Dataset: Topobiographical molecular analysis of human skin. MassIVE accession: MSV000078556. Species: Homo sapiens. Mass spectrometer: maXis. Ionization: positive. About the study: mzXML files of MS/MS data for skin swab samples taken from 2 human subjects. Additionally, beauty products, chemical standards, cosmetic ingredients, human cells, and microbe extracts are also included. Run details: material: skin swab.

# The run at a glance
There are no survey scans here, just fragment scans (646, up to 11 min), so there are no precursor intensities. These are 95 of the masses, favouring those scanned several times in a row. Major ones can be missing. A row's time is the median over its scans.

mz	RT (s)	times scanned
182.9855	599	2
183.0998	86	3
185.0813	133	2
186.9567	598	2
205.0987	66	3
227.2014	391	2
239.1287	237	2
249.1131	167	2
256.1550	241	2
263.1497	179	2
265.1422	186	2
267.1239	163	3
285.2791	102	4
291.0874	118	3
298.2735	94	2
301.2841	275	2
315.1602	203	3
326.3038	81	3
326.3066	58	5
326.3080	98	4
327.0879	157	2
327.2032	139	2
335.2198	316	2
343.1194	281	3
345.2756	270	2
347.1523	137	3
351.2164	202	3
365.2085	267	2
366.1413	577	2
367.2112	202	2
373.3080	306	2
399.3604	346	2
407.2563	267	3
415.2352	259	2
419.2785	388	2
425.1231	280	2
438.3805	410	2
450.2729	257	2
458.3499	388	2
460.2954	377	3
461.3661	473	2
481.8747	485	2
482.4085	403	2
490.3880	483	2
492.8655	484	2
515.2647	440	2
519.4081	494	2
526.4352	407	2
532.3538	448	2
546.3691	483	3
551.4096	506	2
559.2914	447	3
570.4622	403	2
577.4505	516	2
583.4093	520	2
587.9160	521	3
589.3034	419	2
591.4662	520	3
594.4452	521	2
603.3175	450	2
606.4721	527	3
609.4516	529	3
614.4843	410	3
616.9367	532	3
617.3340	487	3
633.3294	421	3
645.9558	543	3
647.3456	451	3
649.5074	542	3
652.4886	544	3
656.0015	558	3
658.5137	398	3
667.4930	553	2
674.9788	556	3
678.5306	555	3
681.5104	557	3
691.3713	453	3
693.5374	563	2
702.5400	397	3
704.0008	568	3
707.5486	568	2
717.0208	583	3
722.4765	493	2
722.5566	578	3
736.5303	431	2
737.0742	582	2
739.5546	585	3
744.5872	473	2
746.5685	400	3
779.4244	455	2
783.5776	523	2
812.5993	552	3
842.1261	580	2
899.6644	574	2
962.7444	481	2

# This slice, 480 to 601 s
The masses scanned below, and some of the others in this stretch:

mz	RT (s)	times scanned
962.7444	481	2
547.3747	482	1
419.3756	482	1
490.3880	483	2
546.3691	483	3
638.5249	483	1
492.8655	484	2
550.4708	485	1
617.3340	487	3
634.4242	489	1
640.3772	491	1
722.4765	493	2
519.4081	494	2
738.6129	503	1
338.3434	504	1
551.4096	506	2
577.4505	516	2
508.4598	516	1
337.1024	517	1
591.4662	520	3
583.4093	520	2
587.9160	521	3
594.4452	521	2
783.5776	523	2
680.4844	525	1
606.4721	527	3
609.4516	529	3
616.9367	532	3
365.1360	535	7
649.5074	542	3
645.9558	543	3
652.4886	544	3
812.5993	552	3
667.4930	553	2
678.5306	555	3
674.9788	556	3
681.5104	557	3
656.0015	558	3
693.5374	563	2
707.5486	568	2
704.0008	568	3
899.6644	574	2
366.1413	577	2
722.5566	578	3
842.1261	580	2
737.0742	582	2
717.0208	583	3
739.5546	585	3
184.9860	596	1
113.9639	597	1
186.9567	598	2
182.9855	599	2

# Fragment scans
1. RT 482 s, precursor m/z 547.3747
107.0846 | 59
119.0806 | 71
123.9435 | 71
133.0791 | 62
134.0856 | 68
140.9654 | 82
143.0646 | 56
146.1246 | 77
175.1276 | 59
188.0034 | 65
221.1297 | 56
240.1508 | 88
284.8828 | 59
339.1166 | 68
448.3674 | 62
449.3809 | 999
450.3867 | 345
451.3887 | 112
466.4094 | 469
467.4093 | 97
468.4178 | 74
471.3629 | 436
Ion formula probably C25H56NO9S+. What was isolated is the M+1 isotope of that ion.

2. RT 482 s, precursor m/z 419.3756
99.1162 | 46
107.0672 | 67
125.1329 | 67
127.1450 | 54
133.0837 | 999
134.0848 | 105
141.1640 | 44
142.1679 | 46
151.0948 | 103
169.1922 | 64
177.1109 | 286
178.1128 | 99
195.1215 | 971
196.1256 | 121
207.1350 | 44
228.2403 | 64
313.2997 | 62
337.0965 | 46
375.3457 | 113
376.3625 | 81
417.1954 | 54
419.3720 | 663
Tentatively 2-[2-[2-(2-hexadecoxyethoxy)ethoxy]ethoxy]ethanol, CCCCCCCCCCCCCCCCOCCOCCOCCOCCO or a related isomer (C24H50O5, [M+H]+). (p = 0.56).
Peaks: 99.1162 = C7H15+ | 125.1329 = C9H17+ | 141.1640 = C10H21+ | 151.0948 = C6H15O4+ | 169.1922 = C12H25+ | 195.1215 = C8H19O5+ | 375.3457 = C22H47O4+ (loss of C2H4O) | 419.3720 = precursor

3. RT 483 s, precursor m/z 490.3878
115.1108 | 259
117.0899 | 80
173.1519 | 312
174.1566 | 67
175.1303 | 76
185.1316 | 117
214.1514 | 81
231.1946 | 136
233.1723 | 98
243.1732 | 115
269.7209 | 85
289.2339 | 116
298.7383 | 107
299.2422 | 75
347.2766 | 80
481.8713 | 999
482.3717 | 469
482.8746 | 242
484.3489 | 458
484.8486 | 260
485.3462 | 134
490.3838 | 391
Ion formula probably C30H52NO4+. A better scan would help confirm this. Some main peaks are unassigned, so the spectrum may be mixed.

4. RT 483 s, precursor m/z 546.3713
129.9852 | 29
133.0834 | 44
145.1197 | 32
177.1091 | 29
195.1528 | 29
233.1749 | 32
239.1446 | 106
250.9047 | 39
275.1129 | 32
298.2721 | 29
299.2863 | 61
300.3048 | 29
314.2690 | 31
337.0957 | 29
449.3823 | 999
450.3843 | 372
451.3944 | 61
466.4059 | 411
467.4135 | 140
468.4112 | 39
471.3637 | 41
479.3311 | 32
Tentatively CCCCCCCCCCCCCCCOCCOCCOCCOCCOCCOS(=O)(=O)O or a related isomer (C25H52O9S, [M+NH4]+). (p = 0.54).
Peaks: 133.0834 = C6H13O3+ | 239.1446 = C14H23OS+ | 449.3823 = C25H53O6+ (loss of H3NO3S)

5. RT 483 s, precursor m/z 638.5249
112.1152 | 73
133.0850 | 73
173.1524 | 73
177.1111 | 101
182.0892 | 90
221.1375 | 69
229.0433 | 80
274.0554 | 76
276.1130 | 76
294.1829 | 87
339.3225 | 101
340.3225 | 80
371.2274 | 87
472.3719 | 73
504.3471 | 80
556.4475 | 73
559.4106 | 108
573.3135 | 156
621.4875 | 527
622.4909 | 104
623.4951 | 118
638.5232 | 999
Ion formula probably C34H72NO9+. A better scan would help confirm this. (p = 0.69).
Peaks: 173.1524 = C10H21O2+ | 339.3225 = C22H43O2+ | 340.3225 = C21H42NO2+ | 371.2274 = C16H35O9+ | 556.4475 = C32H62NO6+ | 621.4875 = C34H69O9+ (loss of NH3) | 638.5232 = precursor

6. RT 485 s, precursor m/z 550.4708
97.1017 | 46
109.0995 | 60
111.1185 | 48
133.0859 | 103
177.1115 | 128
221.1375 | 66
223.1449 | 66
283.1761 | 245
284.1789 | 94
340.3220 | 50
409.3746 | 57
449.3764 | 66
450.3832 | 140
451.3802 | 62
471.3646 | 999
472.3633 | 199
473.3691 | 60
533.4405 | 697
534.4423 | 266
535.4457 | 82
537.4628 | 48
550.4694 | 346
Ion formula probably C30H64NO7+. A better scan would help confirm this.

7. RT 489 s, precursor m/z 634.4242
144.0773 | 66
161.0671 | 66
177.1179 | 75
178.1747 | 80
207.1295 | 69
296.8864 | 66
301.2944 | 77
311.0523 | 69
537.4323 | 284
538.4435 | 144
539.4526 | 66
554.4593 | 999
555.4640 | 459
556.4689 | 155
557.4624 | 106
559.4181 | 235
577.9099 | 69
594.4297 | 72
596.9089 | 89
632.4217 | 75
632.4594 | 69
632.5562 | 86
Ion formula probably C29H64NO11S+. A better scan would help confirm this.

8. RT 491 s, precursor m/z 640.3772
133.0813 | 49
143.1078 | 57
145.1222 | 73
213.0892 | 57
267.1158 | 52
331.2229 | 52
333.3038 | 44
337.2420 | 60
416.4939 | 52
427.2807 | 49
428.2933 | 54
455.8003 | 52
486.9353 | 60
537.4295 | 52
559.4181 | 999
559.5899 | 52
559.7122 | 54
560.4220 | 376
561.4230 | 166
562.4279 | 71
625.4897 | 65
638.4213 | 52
Likely formula C29H60O11S ([M+Na]+, ion C29H60NaO11S+). What was isolated is the M+1 isotope of that ion. (p = 0.78)

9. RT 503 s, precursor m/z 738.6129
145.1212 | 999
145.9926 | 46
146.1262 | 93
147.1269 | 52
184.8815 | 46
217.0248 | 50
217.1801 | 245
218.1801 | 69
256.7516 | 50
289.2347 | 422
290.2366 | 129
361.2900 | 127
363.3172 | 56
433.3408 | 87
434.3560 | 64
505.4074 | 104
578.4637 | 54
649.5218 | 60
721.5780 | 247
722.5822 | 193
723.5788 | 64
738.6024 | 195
Ion formula probably C40H84NO10+. (p = 0.53).
Possible structures for C40H80O10 [M+NH4]+ (probability): 1,6,11,16,21,26,31,36,41,46-decaoxacyclopentacontane, C1CCOCCCCOCCCCOCCCCOCCCCOCCCCOCCCCOCCCCOCCCCOCCCCOC1, p=0.48 | something else, p=0.52
Peaks: 145.1212 = C8H17O2+ | 217.1801 = C12H25O3+ | 289.2347 = C16H33O4+ | 505.4074 = C28H57O7+ | 578.4637 = C31H64NO8+ | 649.5218 = C36H73O9+ (loss of C4H11NO) | 721.5780 = C40H81O10+ (loss of NH3) | 738.6024 = precursor

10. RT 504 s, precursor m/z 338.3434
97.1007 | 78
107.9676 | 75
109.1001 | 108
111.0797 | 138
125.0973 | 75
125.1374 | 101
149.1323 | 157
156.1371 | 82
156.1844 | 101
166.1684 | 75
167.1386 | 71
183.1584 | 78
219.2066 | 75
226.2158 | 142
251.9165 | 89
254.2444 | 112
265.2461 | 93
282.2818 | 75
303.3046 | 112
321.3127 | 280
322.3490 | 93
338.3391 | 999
Tentatively the lipid FA 22:1 amide (C22H43NO, [M+H]+).

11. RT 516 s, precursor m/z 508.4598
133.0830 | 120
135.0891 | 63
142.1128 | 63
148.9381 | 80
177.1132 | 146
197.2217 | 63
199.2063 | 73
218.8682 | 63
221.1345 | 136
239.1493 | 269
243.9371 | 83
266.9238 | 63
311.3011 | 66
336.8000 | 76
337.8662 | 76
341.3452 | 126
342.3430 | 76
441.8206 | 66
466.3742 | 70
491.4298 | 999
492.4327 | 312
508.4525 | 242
Likely formula C28H58O6 ([M+NH4]+, ion C28H62NO6+). (p = 0.88). Likely class: Organooxygen compounds. A better scan would help confirm this.
Possible structures for C28H58O6 [M+NH4]+ (probability): 2-[2-[2-[2-(2-octadecoxyethoxy)ethoxy]ethoxy]ethoxy]ethanol, CCCCCCCCCCCCCCCCCCOCCOCCOCCOCCOCCO, p=0.36 | something else, p=0.64
Peaks: 199.2063 = C13H27O+ | 221.1345 = C10H21O5+ | 239.1493 = C10H23O6+ | 491.4298 = C28H59O6+ (loss of NH3) | 508.4525 = precursor

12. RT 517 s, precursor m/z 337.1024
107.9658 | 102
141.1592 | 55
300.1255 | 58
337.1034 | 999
Composition C18H18NaO5+; not identified further. Another ion of the same compound would help confirm this.

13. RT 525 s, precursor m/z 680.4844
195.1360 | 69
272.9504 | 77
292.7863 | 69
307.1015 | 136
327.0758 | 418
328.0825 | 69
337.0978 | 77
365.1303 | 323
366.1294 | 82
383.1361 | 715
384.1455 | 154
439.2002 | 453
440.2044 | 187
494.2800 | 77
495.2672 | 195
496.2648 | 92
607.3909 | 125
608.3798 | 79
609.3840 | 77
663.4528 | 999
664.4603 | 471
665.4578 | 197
[M+NH4]+ of C42H63O4P, probably Tris(2,4-di-tert-butylphenyl)phosphate, CC(C)(C)c1ccc(OP(=O)(Oc2ccc(C(C)(C)C)cc2C(C)(C)C)Oc2ccc(C(C)(C)C)cc2C(C)(C)C)c(C(C)(C)C)c1. (p = 0.80).
Possible structures for C42H63O4P [M+NH4]+ (probability): Tris(2,4-di-tert-butylphenyl)phosphate, CC(C)(C)c1ccc(OP(=O)(Oc2ccc(C(C)(C)C)cc2C(C)(C)C)Oc2ccc(C(C)(C)C)cc2C(C)(C)C)c(C(C)(C)C)c1, p=0.80 | something else, p=0.20
Peaks: 383.1361 = C22H24O4P+ | 439.2002 = C26H32O4P+ | 494.2800 = C30H41NO3P+ | 495.2672 = C30H40O4P+ | 607.3909 = C38H56O4P+ (loss of C4H11N) | 608.3798 = C37H55NO4P+ (loss of C5H12) | 663.4528 = C42H64O4P+ (loss of NH3)

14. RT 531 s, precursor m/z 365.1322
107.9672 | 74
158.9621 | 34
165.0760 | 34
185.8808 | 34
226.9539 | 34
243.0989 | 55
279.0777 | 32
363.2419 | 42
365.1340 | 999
Ion formula probably C20H22NaO5+. A better scan would help confirm this.

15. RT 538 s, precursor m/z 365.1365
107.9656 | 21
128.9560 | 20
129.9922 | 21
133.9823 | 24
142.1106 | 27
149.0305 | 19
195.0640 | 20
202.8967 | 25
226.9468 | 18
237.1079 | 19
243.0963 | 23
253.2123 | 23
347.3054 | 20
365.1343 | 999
Ion formula probably C20H22NaO5+. A better scan would help confirm this.

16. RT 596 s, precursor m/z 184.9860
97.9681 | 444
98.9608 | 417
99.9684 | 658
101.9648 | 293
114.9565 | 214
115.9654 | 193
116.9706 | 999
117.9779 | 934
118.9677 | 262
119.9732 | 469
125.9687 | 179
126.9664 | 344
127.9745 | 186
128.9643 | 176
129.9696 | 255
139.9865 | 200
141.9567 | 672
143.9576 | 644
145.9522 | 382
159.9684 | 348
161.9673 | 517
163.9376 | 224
Likely inorganic or metal-containing ion. A better scan would help confirm this. (p = 0.77)

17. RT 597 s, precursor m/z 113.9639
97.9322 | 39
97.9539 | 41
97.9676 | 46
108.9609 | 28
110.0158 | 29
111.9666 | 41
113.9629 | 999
Likely inorganic or metal-containing ion. (p = 0.80)

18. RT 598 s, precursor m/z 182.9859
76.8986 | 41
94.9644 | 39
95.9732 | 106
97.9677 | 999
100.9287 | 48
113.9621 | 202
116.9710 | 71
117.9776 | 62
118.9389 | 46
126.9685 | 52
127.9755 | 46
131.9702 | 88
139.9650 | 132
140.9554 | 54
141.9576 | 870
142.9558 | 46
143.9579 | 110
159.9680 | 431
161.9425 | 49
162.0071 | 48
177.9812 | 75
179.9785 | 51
Likely inorganic or metal-containing ion. (p = 0.80)

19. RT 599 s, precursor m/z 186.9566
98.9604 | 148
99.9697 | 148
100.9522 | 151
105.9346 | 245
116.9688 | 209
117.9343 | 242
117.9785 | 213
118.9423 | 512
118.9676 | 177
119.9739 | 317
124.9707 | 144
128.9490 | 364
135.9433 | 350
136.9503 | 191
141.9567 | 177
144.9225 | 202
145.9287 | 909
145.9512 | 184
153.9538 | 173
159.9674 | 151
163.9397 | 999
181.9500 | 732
Likely inorganic or metal-containing ion. A better scan would help confirm this. (p = 0.71)

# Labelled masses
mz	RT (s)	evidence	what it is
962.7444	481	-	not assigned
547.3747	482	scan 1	perhaps an isotope peak of C25H56NO9S+
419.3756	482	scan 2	tentatively 2-[2-[2-(2-hexadecoxyethoxy)ethoxy]ethoxy]ethanol or an isomer, C24H50O5 [M+H]+, usually a lab contaminant
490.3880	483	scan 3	tentatively C30H52NO4+ (the spectrum may be mixed)
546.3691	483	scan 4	tentatively CCCCCCCCCCCCCCCOCCOCCOCCOCCOCCOS(=O)(=O)O or an isomer, C25H52O9S [M+NH4]+, usually a lab contaminant
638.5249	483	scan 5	tentatively C34H72NO9+
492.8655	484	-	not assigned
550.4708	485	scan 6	tentatively C30H64NO7+
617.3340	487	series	probably an ethoxylated polymer, in a series with steps of C2H4O
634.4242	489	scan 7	tentatively C29H64NO11S+
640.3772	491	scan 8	perhaps an isotope peak of C29H60NaO11S+
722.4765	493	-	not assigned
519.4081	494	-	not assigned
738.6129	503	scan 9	tentatively C40H84NO10+
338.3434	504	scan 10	tentatively FA 22:1 amide, C22H43NO [M+H]+, usually a lab contaminant
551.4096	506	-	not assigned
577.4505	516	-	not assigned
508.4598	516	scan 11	probably C28H58O6 [M+NH4]+
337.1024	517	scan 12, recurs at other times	probably C18H18NaO5+ (perhaps background, or a peak's tail)
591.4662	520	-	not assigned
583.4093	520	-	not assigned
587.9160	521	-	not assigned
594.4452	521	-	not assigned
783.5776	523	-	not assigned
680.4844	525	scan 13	likely Tris(2,4-di-tert-butylphenyl)phosphate, C42H63O4P [M+NH4]+, usually a lab contaminant
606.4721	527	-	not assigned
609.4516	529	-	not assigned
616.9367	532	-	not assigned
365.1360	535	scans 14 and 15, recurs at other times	tentatively C20H22NaO5+ (perhaps background, or a peak's tail)
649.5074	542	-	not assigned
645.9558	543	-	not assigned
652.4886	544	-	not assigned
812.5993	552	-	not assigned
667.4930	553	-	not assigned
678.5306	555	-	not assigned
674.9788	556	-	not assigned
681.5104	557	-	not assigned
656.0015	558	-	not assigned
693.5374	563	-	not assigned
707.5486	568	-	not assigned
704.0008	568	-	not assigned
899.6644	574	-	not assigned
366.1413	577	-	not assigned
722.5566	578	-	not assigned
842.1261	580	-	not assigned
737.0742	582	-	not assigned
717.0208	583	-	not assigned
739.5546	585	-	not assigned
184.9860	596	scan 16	probably an inorganic or metal-containing ion
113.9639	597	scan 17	probably an inorganic or metal-containing ion
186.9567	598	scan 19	probably an inorganic or metal-containing ion
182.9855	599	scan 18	probably an inorganic or metal-containing ion